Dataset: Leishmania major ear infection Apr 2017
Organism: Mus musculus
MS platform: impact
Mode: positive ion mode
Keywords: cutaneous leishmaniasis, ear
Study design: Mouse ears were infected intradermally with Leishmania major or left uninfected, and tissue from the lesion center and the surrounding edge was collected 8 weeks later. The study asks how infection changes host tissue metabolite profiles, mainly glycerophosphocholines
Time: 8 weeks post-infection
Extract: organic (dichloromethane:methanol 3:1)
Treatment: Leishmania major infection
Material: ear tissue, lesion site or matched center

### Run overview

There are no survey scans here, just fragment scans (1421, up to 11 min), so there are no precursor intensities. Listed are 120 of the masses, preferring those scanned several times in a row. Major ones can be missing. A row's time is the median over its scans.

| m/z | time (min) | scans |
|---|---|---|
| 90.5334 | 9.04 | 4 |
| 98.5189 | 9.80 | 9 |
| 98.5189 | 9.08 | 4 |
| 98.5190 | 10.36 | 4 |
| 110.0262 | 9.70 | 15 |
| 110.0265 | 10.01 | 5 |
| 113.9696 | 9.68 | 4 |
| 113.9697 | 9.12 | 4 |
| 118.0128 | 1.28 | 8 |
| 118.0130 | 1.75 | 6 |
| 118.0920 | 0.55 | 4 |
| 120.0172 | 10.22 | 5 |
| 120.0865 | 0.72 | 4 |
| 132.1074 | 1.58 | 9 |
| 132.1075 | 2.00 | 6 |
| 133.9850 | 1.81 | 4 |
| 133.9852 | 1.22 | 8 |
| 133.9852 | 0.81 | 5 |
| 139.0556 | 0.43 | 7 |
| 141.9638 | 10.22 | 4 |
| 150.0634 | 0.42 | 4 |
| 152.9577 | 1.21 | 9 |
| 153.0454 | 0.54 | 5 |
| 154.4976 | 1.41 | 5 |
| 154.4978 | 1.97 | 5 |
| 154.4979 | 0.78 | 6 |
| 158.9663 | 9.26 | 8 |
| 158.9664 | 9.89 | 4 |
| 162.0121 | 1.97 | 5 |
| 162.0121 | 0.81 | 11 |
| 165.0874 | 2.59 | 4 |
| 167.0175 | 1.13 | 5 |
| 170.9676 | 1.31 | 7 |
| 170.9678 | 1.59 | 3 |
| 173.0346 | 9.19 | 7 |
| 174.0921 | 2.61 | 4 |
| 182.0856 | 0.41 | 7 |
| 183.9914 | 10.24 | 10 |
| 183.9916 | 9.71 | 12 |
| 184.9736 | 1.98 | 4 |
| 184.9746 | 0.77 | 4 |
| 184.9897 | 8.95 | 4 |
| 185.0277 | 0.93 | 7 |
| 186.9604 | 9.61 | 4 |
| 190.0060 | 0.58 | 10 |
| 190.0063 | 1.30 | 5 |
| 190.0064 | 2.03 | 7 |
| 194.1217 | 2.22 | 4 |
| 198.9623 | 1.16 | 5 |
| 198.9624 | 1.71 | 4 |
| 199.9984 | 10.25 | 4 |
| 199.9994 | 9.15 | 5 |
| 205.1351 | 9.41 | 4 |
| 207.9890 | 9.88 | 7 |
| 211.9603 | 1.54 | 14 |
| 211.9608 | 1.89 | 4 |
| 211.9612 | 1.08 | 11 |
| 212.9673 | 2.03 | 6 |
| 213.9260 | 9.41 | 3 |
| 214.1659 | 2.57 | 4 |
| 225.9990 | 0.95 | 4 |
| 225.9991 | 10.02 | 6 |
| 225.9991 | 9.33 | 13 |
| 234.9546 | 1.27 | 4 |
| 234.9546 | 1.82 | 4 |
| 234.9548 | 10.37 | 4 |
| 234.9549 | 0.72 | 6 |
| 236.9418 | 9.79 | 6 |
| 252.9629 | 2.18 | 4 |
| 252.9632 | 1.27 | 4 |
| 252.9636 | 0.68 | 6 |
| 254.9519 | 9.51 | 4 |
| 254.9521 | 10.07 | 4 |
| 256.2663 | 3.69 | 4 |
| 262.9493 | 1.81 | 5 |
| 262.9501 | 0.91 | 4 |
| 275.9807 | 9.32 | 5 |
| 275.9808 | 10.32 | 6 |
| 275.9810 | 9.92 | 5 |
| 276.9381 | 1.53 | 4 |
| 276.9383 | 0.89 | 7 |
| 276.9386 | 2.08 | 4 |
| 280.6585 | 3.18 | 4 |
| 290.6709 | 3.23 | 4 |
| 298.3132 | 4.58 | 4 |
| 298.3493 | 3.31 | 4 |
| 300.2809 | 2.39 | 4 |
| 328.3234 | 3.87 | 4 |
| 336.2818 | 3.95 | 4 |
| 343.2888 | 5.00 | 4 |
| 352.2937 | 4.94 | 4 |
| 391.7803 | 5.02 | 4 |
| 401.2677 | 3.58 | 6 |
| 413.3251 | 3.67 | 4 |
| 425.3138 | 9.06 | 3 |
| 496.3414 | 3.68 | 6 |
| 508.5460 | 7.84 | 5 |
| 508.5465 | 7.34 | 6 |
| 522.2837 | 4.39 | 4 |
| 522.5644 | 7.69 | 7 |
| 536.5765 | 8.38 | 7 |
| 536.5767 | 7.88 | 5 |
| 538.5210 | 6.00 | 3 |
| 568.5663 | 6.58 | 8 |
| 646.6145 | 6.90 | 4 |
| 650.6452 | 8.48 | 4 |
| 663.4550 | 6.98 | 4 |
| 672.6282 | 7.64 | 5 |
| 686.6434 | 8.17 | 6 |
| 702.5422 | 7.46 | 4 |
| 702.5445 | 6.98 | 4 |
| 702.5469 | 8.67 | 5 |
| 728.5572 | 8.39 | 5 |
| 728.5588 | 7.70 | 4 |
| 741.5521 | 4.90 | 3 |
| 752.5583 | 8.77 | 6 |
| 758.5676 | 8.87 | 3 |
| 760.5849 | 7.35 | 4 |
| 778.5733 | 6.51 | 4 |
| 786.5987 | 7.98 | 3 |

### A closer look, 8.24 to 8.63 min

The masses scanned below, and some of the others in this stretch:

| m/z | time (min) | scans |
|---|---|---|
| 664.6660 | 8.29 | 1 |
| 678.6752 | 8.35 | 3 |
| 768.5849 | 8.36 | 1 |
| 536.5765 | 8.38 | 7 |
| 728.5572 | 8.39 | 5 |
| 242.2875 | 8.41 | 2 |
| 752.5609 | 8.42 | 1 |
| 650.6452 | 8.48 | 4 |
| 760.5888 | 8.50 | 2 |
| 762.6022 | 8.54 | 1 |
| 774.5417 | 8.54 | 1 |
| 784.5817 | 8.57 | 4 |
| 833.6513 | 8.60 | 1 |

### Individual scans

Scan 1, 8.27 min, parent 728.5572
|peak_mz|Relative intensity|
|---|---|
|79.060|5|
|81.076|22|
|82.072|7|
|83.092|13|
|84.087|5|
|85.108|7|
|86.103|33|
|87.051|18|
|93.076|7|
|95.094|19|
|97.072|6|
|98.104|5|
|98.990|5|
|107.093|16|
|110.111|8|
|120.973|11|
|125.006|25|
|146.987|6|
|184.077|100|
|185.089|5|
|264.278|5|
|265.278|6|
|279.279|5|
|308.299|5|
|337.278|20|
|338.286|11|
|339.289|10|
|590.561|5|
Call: C41H79NO7P+; most likely C41H78NO7P as [M+H]+. No structure assigned.

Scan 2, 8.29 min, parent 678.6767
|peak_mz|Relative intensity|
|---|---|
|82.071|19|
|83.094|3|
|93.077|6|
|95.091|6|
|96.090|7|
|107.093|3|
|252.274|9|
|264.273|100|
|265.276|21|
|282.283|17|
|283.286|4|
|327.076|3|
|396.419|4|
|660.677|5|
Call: The fragments point to ceramide: Cer 18:1;O2/26:0, C44H87NO3, [M+H]+.

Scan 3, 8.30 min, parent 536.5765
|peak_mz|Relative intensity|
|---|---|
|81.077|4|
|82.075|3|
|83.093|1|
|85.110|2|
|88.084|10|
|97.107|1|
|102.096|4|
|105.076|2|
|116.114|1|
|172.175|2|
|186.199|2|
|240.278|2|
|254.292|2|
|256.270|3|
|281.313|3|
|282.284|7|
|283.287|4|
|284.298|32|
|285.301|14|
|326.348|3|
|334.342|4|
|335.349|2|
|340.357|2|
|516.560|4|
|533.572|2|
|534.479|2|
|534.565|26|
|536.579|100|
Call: C36H74NO+; most likely C36H73NO as [M+H]+. No structure assigned.

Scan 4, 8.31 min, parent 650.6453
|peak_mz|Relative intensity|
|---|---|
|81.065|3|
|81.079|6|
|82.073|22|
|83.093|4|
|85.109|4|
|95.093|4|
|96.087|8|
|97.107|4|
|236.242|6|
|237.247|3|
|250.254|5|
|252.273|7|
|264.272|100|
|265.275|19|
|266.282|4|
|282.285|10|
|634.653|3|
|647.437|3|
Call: The ion is C42H84NO3+. Some main peaks are unassigned, so the spectrum may be mixed.

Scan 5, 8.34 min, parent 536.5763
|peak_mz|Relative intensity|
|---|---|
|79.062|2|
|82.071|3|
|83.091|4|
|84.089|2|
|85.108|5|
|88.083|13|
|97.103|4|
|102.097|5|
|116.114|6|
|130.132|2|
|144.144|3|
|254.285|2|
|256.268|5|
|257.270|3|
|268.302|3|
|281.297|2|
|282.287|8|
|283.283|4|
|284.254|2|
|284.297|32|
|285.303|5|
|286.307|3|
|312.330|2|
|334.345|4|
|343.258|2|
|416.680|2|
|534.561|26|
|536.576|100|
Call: Tentative composition C36H74NO+.

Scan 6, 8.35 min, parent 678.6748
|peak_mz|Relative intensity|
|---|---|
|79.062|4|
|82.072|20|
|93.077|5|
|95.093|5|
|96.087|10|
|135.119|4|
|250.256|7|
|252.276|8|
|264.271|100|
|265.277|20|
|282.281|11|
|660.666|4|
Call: Fragments are those of a ceramide. Mass fits Cer 18:1;O2/26:0, C44H87NO3, as [M+H]+.
Peaks:
282.281 C18H36NO+
264.271 C18H34N+

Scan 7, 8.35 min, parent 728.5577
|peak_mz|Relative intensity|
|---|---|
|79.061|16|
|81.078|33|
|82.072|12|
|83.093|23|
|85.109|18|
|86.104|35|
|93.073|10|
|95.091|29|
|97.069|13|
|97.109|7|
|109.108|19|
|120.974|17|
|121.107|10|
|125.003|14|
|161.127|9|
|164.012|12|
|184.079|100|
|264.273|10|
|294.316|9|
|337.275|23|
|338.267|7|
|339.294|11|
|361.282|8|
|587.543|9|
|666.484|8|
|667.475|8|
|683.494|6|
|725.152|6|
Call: Tentative composition C41H79NO7P+. Some main peaks are unassigned, so the spectrum may be mixed.

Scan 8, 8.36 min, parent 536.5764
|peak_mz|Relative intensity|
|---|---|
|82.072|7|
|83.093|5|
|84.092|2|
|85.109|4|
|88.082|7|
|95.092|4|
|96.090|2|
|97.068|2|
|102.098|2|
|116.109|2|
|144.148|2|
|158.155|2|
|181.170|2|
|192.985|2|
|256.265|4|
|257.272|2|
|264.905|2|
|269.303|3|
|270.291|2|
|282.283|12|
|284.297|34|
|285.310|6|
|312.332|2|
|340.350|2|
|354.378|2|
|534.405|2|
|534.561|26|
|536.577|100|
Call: Tentative composition C36H74NO+.

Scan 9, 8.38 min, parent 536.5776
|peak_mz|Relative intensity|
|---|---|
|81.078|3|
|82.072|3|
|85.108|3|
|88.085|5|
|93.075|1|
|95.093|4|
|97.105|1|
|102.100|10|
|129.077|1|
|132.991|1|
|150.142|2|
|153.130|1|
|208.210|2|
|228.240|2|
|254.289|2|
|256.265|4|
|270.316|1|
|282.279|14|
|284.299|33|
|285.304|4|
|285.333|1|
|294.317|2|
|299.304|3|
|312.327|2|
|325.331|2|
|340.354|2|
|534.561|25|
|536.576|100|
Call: C36H74NO+; most likely C36H73NO as [M+H]+. No structure assigned.
Peaks:
536.576 precursor
312.327 C20H42NO+
294.317 C20H40N+
284.299 C18H38NO+
282.279 C18H36NO+
270.316 C18H40N+
256.265 C16H34NO+
Chance of each structure for C36H73NO [M+H]+:
0.38 N-octadecyloctadecanamide, CCCCCCCCCCCCCCCCCCNC(=O)CCCCCCCCCCCCCCCCC
0.16 16-methyl-N-(16-methylheptadecyl)heptadecanamide, CC(C)CCCCCCCCCCCCCCCNC(=O)CCCCCCCCCCCCCCC(C)C
0.46 none of these

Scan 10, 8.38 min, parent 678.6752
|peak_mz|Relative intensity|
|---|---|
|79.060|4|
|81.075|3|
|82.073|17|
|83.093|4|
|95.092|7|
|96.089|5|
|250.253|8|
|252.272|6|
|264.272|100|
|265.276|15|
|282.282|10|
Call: Level 3: Cer 18:1;O2/26:0 | C44H87NO3 | [M+H]+. Double-bond positions are not determined.
Peaks:
282.282 C18H36NO+
264.272 C18H34N+
252.272 C17H34N+
250.253 C17H32N+

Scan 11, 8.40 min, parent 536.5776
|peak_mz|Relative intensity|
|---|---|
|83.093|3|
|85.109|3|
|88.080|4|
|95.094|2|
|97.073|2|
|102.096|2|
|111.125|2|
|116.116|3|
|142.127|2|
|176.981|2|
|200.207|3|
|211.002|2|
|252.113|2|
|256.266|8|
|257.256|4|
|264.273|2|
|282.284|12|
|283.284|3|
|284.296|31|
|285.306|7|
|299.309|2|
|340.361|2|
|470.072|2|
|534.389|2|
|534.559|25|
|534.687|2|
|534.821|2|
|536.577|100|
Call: C36H74NO+; most likely C36H73NO as [M+H]+. No structure assigned.

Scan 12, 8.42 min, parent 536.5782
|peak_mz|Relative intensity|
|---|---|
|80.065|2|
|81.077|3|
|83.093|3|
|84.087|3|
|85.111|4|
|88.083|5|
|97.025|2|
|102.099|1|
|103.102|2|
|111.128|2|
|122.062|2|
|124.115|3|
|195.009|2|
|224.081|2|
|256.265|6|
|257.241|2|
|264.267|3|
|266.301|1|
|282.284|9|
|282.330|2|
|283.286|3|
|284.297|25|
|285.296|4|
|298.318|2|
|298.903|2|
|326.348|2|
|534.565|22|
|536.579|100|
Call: Tentative composition C36H74NO+. A better scan would help confirm this.

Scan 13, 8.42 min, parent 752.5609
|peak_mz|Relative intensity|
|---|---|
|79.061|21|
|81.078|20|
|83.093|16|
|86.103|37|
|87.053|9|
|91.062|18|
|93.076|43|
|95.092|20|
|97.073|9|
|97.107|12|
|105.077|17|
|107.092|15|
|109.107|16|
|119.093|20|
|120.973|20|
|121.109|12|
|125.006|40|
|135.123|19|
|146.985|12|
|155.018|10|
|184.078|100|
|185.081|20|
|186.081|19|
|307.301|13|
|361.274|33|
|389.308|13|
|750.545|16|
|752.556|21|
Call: C43H79NO7P+; most likely C43H78NO7P as [M+H]+. No structure assigned.

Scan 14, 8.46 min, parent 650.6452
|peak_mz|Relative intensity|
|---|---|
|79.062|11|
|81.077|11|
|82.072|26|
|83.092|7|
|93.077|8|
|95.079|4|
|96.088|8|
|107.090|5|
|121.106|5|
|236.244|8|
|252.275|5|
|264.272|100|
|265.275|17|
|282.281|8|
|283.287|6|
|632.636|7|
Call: [M+H]+ of Cer 18:1;O2/24:0, C42H83NO3 (rule-based lipid annotation).
Peaks:
632.636 C42H82NO2+
282.281 C18H36NO+
264.272 C18H34N+

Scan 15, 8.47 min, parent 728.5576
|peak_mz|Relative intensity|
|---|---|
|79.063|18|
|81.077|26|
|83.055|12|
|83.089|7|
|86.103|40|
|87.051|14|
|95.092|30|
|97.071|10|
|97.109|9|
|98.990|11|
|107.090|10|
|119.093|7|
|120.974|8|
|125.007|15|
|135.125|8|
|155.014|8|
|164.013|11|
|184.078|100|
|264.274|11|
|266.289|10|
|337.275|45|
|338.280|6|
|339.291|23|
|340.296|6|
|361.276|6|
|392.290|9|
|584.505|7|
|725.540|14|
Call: Tentative composition C41H79NO7P+. Some main peaks are unassigned, so the spectrum may be mixed.

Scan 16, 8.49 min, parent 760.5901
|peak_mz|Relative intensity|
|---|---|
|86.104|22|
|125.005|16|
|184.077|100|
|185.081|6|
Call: C42H83NO8P+; most likely C42H82NO8P as [M+H]+. No structure assigned. Likely class: Glycerophospholipids. A better scan would help confirm this.
Peaks:
184.077 C12H10NO+

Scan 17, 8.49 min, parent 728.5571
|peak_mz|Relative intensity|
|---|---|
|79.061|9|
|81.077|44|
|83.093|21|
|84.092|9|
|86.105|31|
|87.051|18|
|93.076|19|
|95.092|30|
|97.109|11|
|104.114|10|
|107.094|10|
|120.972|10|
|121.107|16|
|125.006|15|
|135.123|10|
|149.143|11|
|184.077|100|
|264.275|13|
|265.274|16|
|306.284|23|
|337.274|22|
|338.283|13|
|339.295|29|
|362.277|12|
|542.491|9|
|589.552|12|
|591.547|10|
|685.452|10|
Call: Tentative composition C41H79NO7P+. Some main peaks are unassigned, so the spectrum may be mixed.

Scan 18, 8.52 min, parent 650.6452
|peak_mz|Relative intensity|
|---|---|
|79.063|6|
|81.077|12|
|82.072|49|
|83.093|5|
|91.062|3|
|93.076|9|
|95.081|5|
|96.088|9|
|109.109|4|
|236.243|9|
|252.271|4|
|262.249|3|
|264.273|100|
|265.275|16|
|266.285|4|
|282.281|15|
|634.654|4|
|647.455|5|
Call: Level 3: Cer 18:1;O2/24:0 | C42H83NO3 | [M+H]+.
Peaks:
282.281 C18H36NO+

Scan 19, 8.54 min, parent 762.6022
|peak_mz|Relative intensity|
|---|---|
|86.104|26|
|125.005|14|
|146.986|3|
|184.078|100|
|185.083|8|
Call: C42H85NO8P+; most likely C42H84NO8P as [M+H]+. No structure assigned.
Peaks:
184.078 C12H10NO+

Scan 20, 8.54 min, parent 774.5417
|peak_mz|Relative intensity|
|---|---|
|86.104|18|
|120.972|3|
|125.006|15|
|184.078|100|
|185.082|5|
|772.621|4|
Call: The ion is C43H78NNaO7P+. Likely class: Glycerophospholipids. This ion alone may not settle the call.
Peaks:
184.078 C12H10NO+

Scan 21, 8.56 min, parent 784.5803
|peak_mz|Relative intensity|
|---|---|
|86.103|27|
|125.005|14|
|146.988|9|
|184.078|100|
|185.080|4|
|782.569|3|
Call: Elutes with scan 19, and together they fit one molecule, C42H84NO8P, as [M+H]+ there and [M+Na]+ here. That would make the ion C42H84NNaO8P+.
Peaks:
184.078 C12H10NO+

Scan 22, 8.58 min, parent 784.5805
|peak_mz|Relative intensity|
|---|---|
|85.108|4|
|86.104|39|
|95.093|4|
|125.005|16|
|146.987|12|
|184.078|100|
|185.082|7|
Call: Appears at about the same time as scan 19, and together they fit one molecule, C42H84NO8P, as [M+H]+ there and [M+Na]+ here. So this ion is probably C42H84NNaO8P+.
Peaks:
184.078 C12H10NO+

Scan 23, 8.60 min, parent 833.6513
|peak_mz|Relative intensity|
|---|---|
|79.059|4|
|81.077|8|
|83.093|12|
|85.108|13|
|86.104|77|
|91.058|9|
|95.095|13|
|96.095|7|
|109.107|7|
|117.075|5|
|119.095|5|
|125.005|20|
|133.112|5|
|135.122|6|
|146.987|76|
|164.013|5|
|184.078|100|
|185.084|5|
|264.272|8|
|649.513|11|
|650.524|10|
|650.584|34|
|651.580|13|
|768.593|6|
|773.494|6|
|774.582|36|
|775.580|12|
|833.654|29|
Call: Tentative composition C47H91N2NaO6P+.
Peaks:
833.654 precursor
775.580 C43H81N2NaO6P+
774.582 C44H82NNaO6P+
264.272 C18H34N+
184.078 C12H10NO+

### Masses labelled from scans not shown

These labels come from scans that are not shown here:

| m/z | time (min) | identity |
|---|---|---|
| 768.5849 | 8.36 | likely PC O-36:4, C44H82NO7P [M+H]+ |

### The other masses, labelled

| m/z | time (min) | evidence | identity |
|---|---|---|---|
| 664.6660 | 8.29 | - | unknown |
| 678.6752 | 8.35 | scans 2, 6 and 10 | Cer 18:1;O2/26:0, C44H87NO3 [M+H]+ |
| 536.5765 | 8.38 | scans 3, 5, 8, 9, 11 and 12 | probably C36H73NO [M+H]+ |
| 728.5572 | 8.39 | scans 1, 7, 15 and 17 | probably C41H78NO7P [M+H]+ |
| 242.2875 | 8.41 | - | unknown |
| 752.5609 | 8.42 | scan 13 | probably C43H78NO7P [M+H]+ |
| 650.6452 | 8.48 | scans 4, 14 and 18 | Cer 18:1;O2/24:0, C42H83NO3 [M+H]+ |
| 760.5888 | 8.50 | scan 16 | probably C42H82NO8P [M+H]+ |
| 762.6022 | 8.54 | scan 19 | probably C42H84NO8P [M+H]+ |
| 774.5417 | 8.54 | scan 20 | probably C43H78NNaO7P+ |
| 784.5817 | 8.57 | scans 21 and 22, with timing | probably [M+Na]+ of the molecule that gives 762.6022 (C42H84NO8P) |
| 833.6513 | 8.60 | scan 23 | tentatively C47H91N2NaO6P+ |

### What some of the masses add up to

- At 8.54 min, 2 masses probably come from one molecule, C42H84NO8P: 762.6022 [M+H]+ and 784.5817 [M+Na]+.